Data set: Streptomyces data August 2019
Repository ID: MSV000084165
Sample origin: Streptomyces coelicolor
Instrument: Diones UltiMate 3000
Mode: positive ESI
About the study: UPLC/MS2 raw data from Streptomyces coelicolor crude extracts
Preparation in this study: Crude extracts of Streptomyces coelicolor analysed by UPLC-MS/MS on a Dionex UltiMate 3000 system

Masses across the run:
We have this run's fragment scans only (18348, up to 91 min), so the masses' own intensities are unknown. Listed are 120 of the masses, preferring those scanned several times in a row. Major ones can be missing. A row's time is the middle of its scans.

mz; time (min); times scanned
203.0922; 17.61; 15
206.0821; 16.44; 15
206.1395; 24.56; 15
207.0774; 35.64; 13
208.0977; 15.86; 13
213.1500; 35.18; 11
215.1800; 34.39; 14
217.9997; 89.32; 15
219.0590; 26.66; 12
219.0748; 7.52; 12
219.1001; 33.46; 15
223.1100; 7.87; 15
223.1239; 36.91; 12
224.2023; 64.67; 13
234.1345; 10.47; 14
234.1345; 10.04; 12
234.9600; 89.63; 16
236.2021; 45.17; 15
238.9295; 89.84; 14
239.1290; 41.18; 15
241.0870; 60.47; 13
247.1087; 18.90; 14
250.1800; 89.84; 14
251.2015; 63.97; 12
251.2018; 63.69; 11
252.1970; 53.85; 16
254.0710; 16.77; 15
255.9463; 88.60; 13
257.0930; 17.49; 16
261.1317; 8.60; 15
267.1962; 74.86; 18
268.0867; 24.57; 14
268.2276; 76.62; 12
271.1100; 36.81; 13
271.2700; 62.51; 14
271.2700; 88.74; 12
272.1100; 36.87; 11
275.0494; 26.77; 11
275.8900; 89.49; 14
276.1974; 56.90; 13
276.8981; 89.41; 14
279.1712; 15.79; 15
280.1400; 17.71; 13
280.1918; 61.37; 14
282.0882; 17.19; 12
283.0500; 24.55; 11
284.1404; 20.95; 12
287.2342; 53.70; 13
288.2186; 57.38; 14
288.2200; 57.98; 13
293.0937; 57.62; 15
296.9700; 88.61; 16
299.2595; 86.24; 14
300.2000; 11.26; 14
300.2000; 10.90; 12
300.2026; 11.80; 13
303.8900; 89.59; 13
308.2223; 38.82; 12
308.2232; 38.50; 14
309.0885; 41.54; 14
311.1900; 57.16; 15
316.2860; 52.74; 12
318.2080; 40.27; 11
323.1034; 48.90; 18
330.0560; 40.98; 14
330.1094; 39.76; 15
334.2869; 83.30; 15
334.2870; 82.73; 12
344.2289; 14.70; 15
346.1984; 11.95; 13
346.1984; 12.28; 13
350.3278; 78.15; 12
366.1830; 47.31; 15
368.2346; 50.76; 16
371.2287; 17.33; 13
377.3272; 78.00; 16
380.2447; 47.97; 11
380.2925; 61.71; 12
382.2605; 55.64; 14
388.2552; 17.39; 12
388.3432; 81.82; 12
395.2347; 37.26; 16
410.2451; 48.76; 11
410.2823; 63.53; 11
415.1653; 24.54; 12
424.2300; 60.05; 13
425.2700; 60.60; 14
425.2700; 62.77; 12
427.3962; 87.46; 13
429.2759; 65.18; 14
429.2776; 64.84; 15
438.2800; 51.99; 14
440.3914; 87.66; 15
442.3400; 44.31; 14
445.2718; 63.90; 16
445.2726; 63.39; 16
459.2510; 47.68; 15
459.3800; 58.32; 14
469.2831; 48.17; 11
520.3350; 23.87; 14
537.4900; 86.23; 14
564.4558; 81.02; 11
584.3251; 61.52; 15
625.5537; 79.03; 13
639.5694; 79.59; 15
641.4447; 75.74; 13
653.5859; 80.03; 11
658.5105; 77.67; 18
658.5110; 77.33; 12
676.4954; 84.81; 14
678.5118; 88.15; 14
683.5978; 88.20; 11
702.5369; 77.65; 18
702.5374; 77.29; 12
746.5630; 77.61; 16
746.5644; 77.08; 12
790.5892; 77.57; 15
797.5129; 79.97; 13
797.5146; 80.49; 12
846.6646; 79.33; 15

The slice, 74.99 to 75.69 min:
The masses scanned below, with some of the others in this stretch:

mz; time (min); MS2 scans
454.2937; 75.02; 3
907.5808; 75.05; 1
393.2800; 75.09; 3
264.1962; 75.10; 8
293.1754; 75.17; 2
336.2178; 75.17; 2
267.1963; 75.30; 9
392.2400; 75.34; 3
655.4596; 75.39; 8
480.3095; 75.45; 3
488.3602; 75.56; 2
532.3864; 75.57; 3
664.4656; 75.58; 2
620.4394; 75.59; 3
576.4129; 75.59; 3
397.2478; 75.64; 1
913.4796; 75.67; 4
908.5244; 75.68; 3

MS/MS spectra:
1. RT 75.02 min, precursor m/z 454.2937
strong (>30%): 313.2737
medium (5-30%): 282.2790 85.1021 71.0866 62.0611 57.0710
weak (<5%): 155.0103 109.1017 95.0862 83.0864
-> Level 3: LPE 16:0 | C21H44NO7P | [M+H]+.
Annotated peaks: m/z 95.0862 C7H11+; m/z 85.1021 C6H13+; m/z 71.0866 C5H11+; m/z 62.0611 C2H8NO+; m/z 57.0710 C4H9+

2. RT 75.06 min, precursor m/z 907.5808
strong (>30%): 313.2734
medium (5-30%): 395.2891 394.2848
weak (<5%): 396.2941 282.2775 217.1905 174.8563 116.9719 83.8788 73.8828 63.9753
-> Elutes with scan 1, and together they fit one molecule, C21H44NO7P, as [M+H]+ there and [2M+H]+ here. The ion is then C42H89N2O14P2+.

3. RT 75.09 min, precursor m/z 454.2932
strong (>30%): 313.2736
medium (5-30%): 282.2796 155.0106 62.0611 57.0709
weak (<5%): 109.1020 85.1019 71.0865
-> Fragments are those of a lysophosphatidylethanolamine. Mass fits LPE 16:0, C21H44NO7P, as [M+H]+.
Annotated peaks: m/z 155.0106 C3H8O5P+; m/z 71.0865 C5H11+; m/z 62.0611 C2H8NO+; m/z 57.0709 C4H9+

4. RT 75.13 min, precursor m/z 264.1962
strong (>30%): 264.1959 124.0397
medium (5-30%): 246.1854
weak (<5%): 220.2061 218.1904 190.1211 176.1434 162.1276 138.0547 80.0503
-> Losses from the precursor: H2O to 246.1854, CO2 to 220.2061, CH2O2 to 218.1904. Small ions: 80.0503 C5H6N+.

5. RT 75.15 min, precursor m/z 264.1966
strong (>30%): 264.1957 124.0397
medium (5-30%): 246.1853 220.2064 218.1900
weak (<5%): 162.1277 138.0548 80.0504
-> Losses from the precursor: CO2 to 220.2064. Small ions: 80.0504 C5H6N+.

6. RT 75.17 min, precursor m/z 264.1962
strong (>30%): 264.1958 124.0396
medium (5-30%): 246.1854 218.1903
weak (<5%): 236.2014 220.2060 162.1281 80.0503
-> Likely formula C16H25NO2 ([M+H]+, ion C16H26NO2+). (p = 0.75).
Annotated peaks: m/z 264.1958 C16H26NO2+ precursor; m/z 162.1281 C11H16N+ (C5H10O2 lost); m/z 124.0396 C6H6NO2+ (C10H20 lost); m/z 80.0503 C5H6N+ (C11H20O2 lost)

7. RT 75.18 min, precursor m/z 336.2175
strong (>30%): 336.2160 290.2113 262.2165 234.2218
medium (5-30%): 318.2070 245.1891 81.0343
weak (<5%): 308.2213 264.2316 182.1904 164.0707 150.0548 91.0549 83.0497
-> Losses from the precursor: CH2O2 to 290.2113, C2H2O3 to 262.2165. Small ions: 81.0343 C5H5O+.

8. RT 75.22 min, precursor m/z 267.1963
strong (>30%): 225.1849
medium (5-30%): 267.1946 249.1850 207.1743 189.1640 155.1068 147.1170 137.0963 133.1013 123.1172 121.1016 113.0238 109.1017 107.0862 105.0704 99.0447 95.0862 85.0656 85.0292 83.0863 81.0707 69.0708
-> Best ion formula, uncertain: C16H27O3+.

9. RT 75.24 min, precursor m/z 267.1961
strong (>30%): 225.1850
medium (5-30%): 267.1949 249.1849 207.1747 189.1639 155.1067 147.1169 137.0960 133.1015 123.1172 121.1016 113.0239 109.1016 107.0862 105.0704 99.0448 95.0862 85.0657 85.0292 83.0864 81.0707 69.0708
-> Best ion formula, uncertain: C16H27O3+.

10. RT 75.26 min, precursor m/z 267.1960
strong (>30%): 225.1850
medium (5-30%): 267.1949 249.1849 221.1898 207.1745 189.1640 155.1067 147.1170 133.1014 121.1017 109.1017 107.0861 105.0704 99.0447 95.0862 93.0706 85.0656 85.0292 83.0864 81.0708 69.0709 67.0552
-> Best ion formula, uncertain: C16H27O3+.

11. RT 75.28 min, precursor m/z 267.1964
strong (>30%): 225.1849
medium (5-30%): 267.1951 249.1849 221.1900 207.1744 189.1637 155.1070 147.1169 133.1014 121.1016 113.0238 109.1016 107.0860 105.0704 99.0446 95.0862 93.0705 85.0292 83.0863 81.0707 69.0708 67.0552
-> Best ion formula, uncertain: C16H27O3+.

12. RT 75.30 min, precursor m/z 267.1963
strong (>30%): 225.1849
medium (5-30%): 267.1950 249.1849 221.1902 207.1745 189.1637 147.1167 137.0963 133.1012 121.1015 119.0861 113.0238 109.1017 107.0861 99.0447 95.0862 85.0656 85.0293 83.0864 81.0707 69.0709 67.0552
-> Best ion formula, uncertain: C16H27O3+.

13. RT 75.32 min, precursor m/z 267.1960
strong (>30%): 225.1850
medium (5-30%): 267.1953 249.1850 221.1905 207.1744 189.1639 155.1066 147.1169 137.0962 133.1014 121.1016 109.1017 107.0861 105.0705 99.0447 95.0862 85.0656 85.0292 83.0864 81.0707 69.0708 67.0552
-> Best ion formula, uncertain: C16H27O3+.

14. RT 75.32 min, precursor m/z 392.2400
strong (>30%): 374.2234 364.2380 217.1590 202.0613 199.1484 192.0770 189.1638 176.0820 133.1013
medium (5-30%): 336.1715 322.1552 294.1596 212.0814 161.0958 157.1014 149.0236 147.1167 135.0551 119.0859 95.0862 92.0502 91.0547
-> Small ions: 119.0859 C9H11+, 95.0862 C7H11+, 92.0502 C6H6N+, 91.0547 C7H7+.

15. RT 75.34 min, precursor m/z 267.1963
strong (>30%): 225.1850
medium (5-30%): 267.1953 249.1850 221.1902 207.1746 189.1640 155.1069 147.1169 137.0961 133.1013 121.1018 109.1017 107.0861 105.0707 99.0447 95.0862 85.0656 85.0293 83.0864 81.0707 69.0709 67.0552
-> Best ion formula, uncertain: C16H27O3+.

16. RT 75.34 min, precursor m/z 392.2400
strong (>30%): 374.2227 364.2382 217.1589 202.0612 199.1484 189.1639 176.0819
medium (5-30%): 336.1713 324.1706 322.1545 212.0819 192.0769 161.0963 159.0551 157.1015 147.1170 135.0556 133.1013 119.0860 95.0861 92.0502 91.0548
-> Small ions: 157.1015 C12H13+, 133.1013 C10H13+, 119.0860 C9H11+, 95.0861 C7H11+, 92.0502 C6H6N+, 91.0548 C7H7+.

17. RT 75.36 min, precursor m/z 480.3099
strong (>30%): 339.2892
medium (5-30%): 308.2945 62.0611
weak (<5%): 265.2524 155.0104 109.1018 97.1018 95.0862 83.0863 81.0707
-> lysophosphatidylethanolamine; LPE 18:1; C23H46NO7P; [M+H]+.
Annotated peaks: m/z 155.0104 C3H8O5P+; m/z 62.0611 C2H8NO+

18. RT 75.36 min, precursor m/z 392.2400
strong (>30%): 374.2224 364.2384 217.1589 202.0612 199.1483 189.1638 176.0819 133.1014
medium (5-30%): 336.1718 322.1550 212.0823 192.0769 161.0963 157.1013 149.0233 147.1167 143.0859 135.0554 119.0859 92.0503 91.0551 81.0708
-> Small ions: 143.0859 C11H11+, 133.1014 C10H13+, 119.0859 C9H11+, 92.0503 C6H6N+, 91.0551 C7H7+, 81.0708 C6H9+.

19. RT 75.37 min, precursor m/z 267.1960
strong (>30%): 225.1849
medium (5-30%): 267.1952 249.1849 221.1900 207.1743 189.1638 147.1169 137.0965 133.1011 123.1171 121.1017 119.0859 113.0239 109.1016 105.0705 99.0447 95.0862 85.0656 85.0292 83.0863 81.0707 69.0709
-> Best ion formula, uncertain: C16H27O3+.

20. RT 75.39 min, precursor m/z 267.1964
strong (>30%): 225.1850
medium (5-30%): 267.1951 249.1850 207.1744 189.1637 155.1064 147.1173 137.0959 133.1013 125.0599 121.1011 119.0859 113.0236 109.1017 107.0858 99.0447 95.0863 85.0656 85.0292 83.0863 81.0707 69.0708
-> Best ion formula, uncertain: C16H27O3+.

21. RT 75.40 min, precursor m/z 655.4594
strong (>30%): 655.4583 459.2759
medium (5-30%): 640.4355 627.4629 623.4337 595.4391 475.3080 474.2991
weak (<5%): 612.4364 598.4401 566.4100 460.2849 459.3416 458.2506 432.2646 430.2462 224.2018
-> Losses from the precursor: CH4O to 623.4337, C2H4O2 to 595.4391.

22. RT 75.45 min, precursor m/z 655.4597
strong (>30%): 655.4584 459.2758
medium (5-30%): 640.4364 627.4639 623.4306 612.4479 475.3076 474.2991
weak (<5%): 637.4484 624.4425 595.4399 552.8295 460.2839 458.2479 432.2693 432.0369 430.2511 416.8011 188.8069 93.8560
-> Level 4: C40H62O7 | [M+H]+.
Annotated peaks: m/z 655.4584 C40H63O7+ precursor; m/z 640.4364 C39H60O7+•; m/z 637.4484 C40H61O6+ (H2O lost); m/z 627.4639 C39H63O6+ (CO lost); m/z 595.4399 C38H59O5+ (C2H4O2 lost); m/z 475.3076 C28H43O6+ (C12H20O lost); m/z 474.2991 C28H42O6+•; m/z 459.2758 C27H39O6+ (C13H24O lost)

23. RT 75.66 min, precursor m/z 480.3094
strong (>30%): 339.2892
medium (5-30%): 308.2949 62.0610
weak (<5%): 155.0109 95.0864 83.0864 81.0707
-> Level 3: LPE 18:1 | C23H46NO7P | [M+H]+.
Annotated peaks: m/z 95.0864 C7H11+; m/z 62.0610 C2H8NO+

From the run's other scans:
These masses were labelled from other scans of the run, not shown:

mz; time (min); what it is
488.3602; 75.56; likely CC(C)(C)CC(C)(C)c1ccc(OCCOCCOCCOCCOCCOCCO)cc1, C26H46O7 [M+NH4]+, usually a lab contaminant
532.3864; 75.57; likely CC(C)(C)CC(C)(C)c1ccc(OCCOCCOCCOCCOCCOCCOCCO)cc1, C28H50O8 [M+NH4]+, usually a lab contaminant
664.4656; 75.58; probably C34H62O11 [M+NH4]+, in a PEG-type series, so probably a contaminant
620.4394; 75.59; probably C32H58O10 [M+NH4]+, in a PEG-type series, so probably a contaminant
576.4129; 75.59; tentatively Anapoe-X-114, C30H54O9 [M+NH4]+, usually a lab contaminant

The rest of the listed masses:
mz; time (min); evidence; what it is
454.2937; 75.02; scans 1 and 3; LPE 16:0, C21H44NO7P [M+H]+
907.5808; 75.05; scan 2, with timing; probably [2M+H]+ of the molecule that gives 454.2937 (LPE 16:0)
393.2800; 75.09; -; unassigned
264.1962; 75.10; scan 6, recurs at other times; probably C16H25NO2 [M+H]+ (perhaps background, or a peak's tail)
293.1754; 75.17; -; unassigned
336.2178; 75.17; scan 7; unassigned
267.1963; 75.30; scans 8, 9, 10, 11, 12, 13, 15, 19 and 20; tentatively C16H27O3+
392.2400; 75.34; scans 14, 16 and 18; unassigned
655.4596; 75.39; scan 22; probably C40H62O7 [M+H]+
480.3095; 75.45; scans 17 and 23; LPE 18:1, C23H46NO7P [M+H]+
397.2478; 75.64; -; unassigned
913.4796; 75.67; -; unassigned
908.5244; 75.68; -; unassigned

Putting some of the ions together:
- At 75.02 min, 2 masses probably come from one molecule, LPE 16:0 (C21H44NO7P): 454.2937 [M+H]+ and 907.5808 [2M+H]+.